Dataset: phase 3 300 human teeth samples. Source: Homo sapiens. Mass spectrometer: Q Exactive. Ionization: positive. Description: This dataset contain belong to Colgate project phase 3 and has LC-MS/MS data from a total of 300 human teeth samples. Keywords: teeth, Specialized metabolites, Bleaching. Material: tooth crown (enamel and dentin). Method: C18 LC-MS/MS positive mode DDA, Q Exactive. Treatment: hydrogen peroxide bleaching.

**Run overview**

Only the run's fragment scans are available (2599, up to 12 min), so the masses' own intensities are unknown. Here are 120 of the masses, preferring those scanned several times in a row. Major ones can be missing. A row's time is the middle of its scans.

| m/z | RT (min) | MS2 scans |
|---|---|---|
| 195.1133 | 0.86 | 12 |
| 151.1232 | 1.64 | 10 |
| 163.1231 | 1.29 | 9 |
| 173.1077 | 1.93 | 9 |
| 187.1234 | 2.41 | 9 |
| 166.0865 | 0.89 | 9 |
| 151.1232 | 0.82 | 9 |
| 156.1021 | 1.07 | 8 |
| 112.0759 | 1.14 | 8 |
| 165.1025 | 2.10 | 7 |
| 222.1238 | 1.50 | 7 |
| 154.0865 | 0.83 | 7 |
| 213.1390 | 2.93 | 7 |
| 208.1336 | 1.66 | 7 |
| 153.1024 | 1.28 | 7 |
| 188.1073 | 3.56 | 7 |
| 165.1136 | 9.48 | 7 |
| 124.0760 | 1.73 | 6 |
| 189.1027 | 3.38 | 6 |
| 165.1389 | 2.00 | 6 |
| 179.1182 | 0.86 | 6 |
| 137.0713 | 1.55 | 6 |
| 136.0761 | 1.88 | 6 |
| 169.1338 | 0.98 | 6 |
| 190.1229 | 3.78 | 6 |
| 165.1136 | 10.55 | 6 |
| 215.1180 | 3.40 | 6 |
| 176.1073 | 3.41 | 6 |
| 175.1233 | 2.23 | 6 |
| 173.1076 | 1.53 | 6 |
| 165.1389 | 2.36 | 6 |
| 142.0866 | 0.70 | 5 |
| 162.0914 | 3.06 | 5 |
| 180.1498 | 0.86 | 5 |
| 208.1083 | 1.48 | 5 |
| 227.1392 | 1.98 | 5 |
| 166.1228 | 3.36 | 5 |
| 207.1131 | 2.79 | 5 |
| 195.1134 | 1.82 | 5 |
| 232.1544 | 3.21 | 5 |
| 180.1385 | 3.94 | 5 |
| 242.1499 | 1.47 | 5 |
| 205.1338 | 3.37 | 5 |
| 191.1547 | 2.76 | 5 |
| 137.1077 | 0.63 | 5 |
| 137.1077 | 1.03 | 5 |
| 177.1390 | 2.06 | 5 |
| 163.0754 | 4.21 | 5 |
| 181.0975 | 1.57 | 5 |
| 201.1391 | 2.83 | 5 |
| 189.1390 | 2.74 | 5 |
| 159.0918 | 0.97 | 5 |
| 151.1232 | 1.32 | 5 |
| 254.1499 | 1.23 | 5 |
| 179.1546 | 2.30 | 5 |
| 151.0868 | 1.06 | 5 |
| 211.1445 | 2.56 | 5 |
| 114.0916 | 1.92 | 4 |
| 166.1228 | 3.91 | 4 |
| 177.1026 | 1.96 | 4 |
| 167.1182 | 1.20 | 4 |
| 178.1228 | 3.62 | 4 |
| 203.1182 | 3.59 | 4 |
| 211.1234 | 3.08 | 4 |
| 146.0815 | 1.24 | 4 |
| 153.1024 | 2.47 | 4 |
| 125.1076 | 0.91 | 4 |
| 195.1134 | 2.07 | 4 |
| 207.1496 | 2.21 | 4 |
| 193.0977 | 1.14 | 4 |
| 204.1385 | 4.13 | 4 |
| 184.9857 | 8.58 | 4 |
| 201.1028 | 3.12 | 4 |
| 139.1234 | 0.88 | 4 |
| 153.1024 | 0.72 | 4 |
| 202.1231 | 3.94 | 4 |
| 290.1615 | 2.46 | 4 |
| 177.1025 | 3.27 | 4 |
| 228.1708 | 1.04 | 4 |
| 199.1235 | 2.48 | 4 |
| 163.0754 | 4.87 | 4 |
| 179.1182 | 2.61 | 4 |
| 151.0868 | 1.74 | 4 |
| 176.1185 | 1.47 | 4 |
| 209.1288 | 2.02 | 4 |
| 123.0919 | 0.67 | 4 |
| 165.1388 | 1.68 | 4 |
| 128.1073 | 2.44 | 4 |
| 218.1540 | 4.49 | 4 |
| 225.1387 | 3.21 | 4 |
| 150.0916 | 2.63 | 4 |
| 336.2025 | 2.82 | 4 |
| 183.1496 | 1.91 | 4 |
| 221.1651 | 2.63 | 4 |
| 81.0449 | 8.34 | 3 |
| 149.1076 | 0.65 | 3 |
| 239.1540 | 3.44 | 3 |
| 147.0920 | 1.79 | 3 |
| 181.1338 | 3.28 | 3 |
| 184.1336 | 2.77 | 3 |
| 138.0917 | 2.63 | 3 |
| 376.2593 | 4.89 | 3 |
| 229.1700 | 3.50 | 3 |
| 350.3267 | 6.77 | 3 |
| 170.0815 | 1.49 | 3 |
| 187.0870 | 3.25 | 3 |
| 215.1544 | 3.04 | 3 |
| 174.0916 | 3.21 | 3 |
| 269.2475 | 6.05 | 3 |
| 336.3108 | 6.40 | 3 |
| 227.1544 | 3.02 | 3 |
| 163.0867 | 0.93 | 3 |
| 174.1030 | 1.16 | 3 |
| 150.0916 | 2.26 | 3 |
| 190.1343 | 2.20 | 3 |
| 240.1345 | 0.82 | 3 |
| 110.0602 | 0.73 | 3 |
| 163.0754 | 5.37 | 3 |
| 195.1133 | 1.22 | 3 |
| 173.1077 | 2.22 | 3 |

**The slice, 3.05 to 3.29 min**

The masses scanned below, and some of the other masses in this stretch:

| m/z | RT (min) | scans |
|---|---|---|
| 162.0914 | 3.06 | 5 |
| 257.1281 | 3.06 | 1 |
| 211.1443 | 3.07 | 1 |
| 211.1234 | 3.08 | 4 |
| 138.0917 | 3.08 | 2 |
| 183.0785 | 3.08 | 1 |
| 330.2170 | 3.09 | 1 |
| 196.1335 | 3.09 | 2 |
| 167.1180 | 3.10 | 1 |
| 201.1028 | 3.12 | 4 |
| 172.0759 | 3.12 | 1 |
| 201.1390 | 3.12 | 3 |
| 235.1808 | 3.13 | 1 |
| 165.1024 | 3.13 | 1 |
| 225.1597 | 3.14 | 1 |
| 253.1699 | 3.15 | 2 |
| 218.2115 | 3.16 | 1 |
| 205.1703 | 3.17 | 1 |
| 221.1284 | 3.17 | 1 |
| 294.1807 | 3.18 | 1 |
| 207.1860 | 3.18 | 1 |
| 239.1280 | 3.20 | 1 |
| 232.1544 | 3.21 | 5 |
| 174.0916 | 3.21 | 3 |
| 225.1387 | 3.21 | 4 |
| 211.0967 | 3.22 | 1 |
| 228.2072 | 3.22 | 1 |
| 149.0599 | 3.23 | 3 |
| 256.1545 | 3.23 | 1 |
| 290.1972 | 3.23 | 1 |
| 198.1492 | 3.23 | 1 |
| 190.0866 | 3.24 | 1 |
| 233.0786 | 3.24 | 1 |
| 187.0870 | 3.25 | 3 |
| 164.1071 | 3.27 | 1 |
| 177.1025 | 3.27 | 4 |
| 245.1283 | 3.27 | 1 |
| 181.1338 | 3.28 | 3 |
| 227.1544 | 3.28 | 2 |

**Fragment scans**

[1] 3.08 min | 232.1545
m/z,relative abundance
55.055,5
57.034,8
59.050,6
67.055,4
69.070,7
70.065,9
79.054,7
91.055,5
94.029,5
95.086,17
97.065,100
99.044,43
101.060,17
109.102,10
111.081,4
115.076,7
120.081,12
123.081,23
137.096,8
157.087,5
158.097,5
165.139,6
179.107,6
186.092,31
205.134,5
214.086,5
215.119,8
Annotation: Likely formula C11H18O4 ([M+NH4]+, ion C11H22NO4+). Estimated probability 0.93.
Peak formulas, by exact mass:
- 179.107 C11H15O2+
- 157.087 C8H13O3+
- 137.096 C9H13O+
- 123.081 C8H11O+
- 115.076 C6H11O2+
- 111.081 C7H11O+
- 109.102 C8H13+
- 101.060 C5H9O2+
- 99.044 C5H7O2+
- 97.065 C6H9O+
- 95.086 C7H11+
- 91.055 C7H7+
- 79.054 C6H7+
- 69.070 C5H9+
- 67.055 C5H7+
- 59.050 C3H7O+
- 57.034 C3H5O+
- 55.055 C4H7+

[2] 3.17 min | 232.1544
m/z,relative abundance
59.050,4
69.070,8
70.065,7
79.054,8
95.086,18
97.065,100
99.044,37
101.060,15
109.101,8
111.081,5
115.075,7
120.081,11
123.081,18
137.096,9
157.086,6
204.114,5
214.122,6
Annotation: Composition C11H22NO4+; not identified further. Estimated probability 1.00.
Peak formulas, by exact mass:
- 157.086 C8H13O3+
- 137.096 C9H13O+
- 123.081 C8H11O+
- 115.075 C6H11O2+
- 111.081 C7H11O+
- 109.101 C8H13+
- 101.060 C5H9O2+
- 99.044 C5H7O2+
- 97.065 C6H9O+
- 95.086 C7H11+
- 79.054 C6H7+
- 69.070 C5H9+
- 59.050 C3H7O+

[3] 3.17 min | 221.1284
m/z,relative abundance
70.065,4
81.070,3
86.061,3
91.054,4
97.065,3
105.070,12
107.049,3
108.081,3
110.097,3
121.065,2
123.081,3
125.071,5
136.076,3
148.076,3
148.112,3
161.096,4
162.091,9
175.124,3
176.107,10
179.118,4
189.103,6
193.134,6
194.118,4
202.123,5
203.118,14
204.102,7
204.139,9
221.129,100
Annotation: Composition C12H17N2O2+; not identified further. Estimated probability 0.99.
Peak formulas, by exact mass:
- 221.129 precursor
- 204.102 C12H14NO2+
- 203.118 C12H15N2O+
- 194.118 C11H16NO2+
- 193.134 C11H17N2O+
- 189.103 C11H13N2O+
- 179.118 C10H15N2O+
- 176.107 C11H14NO+
- 175.124 C11H15N2+
- 162.091 C10H12NO+
- 161.096 C11H13O+
- 148.112 C10H14N+
- 148.076 C9H10NO+
- 136.076 C8H10NO+
- 125.071 C6H9N2O+
- 123.081 C8H11O+
- 121.065 C8H9O+
- 110.097 C7H12N+
- 108.081 C7H10N+
- 107.049 C7H7O+
- 105.070 C8H9+
- 97.065 C6H9O+
- 91.054 C7H7+
- 86.061 C4H8NO+
- 81.070 C6H9+
- 70.065 C4H8N+

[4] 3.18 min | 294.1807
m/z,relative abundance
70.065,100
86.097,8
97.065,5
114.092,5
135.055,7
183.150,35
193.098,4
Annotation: Low-mass fragments fit 135.055 C7H7N2O+, 114.092 C6H12NO+, 86.097 C5H12N+, 70.065 C4H8N+. Ranked ion formulas (unconfirmed): C15H24N3O3+ 0.39.

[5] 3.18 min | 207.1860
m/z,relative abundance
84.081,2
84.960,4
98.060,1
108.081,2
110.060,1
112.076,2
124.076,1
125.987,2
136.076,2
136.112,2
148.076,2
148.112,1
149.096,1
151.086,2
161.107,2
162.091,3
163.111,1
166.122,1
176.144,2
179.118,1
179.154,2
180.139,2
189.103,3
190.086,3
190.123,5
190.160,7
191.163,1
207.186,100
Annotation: Likely formula C13H22N2 ([M+H]+, ion C13H23N2+).

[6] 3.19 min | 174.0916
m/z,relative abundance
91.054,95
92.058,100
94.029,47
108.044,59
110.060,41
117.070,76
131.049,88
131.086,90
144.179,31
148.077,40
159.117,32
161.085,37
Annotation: Composition C11H12NO+; not identified further. Estimated probability 0.97.
Peak formulas, by exact mass:
- 161.085 C10H11NO+•
- 148.077 C9H10NO+
- 131.086 C10H11+
- 131.049 C9H7O+
- 117.070 C9H9+
- 110.060 C6H8NO+
- 108.044 C6H6NO+
- 94.029 C5H4NO+
- 91.054 C7H7+

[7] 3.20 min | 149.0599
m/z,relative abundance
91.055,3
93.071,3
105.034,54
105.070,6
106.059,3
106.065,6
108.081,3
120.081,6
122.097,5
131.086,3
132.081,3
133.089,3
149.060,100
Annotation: Neutral losses: CO2 to 105.070. Ranked ion formulas (unconfirmed): C9H9O2+ 0.84. Under C9H9O2+: assigned product ions: 105.070 C8H9+, 105.034 C7H5O+, 93.071 C7H9+, 91.055 C7H7+.

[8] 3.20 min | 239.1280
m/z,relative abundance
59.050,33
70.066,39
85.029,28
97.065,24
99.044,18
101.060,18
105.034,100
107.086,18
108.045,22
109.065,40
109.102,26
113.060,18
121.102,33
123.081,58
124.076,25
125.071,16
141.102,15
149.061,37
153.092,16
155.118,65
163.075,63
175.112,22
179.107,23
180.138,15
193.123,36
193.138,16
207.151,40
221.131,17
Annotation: Neutral losses: CH2O2 to 193.123, C2H4O2 to 179.107, CH2O2 + H2O to 175.112, C5H8O4 to 107.086. Low-mass fragments fit 123.081 C8H11O+, 121.102 C9H13+, 113.060 C6H9O2+, 109.102 C8H13+, 109.065 C7H9O+, 107.086 C8H11+, 101.060 C5H9O2+, 99.044 C5H7O2+, 97.065 C6H9O+, 85.029 C4H5O2+, 70.066 C4H8N+.

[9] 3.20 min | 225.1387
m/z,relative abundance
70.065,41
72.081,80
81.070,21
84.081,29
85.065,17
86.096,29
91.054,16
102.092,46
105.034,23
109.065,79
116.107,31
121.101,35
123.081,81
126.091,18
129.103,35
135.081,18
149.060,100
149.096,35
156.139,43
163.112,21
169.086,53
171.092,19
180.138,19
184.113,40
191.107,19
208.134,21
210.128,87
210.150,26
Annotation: Best ion formula, uncertain: C15H17N2+. Possibly formed in the source. Much of the strong signal is not assigned to this ion.

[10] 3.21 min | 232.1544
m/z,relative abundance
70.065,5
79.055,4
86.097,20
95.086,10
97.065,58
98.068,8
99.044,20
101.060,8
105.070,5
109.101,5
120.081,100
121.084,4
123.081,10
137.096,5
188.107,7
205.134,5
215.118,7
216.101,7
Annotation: Composition C11H22NO4+; not identified further. Estimated probability 1.00.
Peak formulas, by exact mass:
- 137.096 C9H13O+
- 123.081 C8H11O+
- 109.101 C8H13+
- 105.070 C8H9+
- 101.060 C5H9O2+
- 99.044 C5H7O2+
- 97.065 C6H9O+
- 95.086 C7H11+
- 79.055 C6H7+

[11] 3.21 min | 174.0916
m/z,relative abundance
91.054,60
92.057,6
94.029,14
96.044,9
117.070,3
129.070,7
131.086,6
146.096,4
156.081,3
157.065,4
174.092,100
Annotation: Composition C11H12NO+; not identified further. Estimated probability 1.00.
Peak formulas, by exact mass:
- 174.092 precursor
- 157.065 C11H9O+
- 156.081 C11H10N+
- 146.096 C10H12N+
- 131.086 C10H11+
- 129.070 C10H9+
- 117.070 C9H9+
- 96.044 C5H6NO+
- 94.029 C5H4NO+
- 91.054 C7H7+

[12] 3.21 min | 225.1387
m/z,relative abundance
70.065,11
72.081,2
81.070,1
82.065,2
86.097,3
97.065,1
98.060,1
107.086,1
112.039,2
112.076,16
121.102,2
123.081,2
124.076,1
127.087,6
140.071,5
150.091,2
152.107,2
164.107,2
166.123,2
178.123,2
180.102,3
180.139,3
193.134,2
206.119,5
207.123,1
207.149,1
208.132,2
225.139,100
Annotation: Low-mass fragments fit 86.097 C5H12N+, 81.070 C6H9+, 72.081 C4H10N+.

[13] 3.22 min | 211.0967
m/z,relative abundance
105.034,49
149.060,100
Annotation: Likely 2-(2-Hydroxyethoxy)ethyl benzoate, O=C(OCCOCCO)c1ccccc1 (C11H14O4, [M+H]+). Estimated probability 0.76.
Candidates for C11H14O4 [M+H]+, with the chance of each:
- 2-(2-Hydroxyethoxy)ethyl benzoate, O=C(OCCOCCO)c1ccccc1: 76%
- not listed: 24%
Peak formulas, by exact mass:
- 149.060 C9H9O2+
- 105.034 C7H5O+ benzoyl

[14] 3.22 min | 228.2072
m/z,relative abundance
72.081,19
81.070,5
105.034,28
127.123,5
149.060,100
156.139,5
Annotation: Best ion formula, uncertain: C12H26N3O+. A better scan would help confirm this.

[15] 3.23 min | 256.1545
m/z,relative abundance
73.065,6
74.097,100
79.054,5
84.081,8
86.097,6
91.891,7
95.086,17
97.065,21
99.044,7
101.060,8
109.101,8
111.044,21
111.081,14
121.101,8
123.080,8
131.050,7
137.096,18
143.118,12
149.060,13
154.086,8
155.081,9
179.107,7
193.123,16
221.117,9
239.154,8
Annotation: Best ion formula, uncertain: C13H22NO4+. Another ion of the same compound would help confirm this. Estimated probability 0.82.
Peak formulas, by exact mass:
- 193.123 C12H17O2+
- 179.107 C11H15O2+
- 154.086 C8H12NO2+
- 137.096 C9H13O+
- 131.050 C9H7O+
- 123.080 C8H11O+
- 121.101 C9H13+
- 111.081 C7H11O+
- 111.044 C6H7O2+
- 109.101 C8H13+
- 101.060 C5H9O2+
- 99.044 C5H7O2+
- 97.065 C6H9O+
- 95.086 C7H11+
- 79.054 C6H7+
- 73.065 C4H9O+

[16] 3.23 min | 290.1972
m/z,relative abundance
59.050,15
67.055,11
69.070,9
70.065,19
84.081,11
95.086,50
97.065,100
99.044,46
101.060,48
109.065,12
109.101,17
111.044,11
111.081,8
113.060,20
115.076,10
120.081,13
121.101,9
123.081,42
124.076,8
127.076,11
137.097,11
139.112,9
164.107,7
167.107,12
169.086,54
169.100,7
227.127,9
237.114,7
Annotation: Likely formula C14H24O5 ([M+NH4]+, ion C14H28NO5+). Estimated probability 0.87.
Peak formulas, by exact mass:
- 139.112 C9H15O+
- 137.097 C9H13O+
- 127.076 C7H11O2+
- 123.081 C8H11O+
- 121.101 C9H13+
- 115.076 C6H11O2+
- 113.060 C6H9O2+
- 111.081 C7H11O+
- 111.044 C6H7O2+
- 109.101 C8H13+
- 109.065 C7H9O+
- 101.060 C5H9O2+
- 99.044 C5H7O2+
- 97.065 C6H9O+
- 95.086 C7H11+
- 69.070 C5H9+
- 67.055 C5H7+
- 59.050 C3H7O+

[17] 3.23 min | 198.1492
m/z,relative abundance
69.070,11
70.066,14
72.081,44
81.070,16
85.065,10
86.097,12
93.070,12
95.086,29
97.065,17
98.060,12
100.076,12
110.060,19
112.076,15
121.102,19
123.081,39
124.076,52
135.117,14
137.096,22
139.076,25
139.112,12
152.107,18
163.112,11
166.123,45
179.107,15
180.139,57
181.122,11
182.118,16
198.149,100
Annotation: Best ion formula, uncertain: C11H20NO2+. Estimated probability 0.84.
Peak formulas, by exact mass:
- 198.149 precursor
- 182.118 C10H16NO2+
- 181.122 C11H17O2+
- 180.139 C11H18NO+
- 166.123 C10H16NO+
- 163.112 C11H15O+
- 152.107 C9H14NO+
- 139.112 C9H15O+
- 139.076 C8H11O2+
- 137.096 C9H13O+
- 135.117 C10H15+
- 124.076 C7H10NO+
- 123.081 C8H11O+
- 121.102 C9H13+
- 112.076 C6H10NO+
- 110.060 C6H8NO+
- 100.076 C5H10NO+
- 98.060 C5H8NO+
- 97.065 C6H9O+
- 95.086 C7H11+
- 93.070 C7H9+
- 86.097 C5H12N+
- 85.065 C5H9O+
- 81.070 C6H9+
- 72.081 C4H10N+
- 70.066 C4H8N+
- 69.070 C5H9+

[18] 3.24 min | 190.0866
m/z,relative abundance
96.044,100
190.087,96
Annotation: Composition C11H12NO2+; not identified further. Estimated probability 0.97.
Peak formulas, by exact mass:
- 190.087 precursor
- 96.044 C5H6NO+

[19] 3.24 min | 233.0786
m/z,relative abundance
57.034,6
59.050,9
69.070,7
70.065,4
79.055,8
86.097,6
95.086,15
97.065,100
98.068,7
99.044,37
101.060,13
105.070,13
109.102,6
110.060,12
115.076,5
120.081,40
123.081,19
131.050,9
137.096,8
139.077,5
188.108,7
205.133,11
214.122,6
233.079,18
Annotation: Comes out with scan 13, and together they fit one molecule, C11H14O4, as [M+H]+ there and [M+Na]+ here. Without that clue: Low-mass fragments fit 137.096 C9H13O+, 123.081 C8H11O+, 115.076 C6H11O2+, 110.060 C6H8NO+, 109.102 C8H13+, 105.070 C8H9+, 101.060 C5H9O2+, 99.044 C5H7O2+, 97.065 C6H9O+, 95.086 C7H11+, 86.097 C5H12N+, 79.055 C6H7+, 69.070 C5H9+, 59.050 C3H7O+, 57.034 C3H5O+.

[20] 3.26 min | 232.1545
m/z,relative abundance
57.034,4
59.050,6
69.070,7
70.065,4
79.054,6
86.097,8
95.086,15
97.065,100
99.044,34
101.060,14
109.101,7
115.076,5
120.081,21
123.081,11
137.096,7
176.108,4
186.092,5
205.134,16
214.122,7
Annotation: Composition C11H22NO4+; not identified further. Estimated probability 1.00.
Peak formulas, by exact mass:
- 137.096 C9H13O+
- 123.081 C8H11O+
- 115.076 C6H11O2+
- 109.101 C8H13+
- 101.060 C5H9O2+
- 99.044 C5H7O2+
- 97.065 C6H9O+
- 95.086 C7H11+
- 79.054 C6H7+
- 69.070 C5H9+
- 59.050 C3H7O+
- 57.034 C3H5O+

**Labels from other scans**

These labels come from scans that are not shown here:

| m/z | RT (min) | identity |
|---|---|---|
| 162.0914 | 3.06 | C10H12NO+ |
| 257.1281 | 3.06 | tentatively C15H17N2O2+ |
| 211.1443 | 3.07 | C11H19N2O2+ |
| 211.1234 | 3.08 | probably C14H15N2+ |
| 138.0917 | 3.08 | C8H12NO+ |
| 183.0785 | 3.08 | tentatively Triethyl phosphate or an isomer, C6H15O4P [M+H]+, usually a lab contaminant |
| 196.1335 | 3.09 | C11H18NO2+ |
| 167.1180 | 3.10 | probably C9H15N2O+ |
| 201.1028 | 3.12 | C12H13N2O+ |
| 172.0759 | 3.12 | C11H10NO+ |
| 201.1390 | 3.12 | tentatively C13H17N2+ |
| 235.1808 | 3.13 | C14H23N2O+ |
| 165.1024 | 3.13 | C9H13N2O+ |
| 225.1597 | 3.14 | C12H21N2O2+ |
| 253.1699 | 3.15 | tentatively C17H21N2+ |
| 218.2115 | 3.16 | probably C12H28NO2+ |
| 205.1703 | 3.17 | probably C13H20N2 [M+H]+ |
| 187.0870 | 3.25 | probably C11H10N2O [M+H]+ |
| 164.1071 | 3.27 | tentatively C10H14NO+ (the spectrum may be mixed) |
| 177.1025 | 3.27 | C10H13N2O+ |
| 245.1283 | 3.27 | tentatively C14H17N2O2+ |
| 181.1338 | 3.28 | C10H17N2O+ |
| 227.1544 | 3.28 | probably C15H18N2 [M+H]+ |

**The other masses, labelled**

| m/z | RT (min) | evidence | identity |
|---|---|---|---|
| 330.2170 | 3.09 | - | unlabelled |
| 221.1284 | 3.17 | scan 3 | C12H17N2O2+ |
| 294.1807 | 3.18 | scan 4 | unlabelled |
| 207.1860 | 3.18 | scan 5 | probably C13H22N2 [M+H]+ |
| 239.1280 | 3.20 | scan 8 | unlabelled |
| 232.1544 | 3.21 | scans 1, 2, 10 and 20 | probably C11H18O4 [M+NH4]+ |
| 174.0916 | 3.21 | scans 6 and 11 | C11H12NO+ |
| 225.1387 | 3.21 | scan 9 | tentatively C15H17N2+ (the spectrum may be mixed) |
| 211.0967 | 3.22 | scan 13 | likely 2-(2-Hydroxyethoxy)ethyl benzoate, C11H14O4 [M+H]+, usually a lab contaminant |
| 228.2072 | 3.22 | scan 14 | tentatively C12H26N3O+ |
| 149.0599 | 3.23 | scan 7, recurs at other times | unlabelled (perhaps background, or a peak's tail) |
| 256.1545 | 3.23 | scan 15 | tentatively C13H22NO4+ |
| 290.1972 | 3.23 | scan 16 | probably C14H24O5 [M+NH4]+ |
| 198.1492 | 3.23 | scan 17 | tentatively C11H20NO2+ |
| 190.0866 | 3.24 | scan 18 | C11H12NO2+ |
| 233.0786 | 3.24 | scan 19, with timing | probably [M+Na]+ of the molecule that gives 211.0967 (likely 2-(2-Hydroxyethoxy)ethyl benzoate), usually a lab contaminant |

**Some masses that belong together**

- At 3.22 min, 2 masses probably come from one molecule, likely 2-(2-Hydroxyethoxy)ethyl benzoate (C11H14O4), usually a lab contaminant: 211.0967 [M+H]+ and 233.0786 [M+Na]+.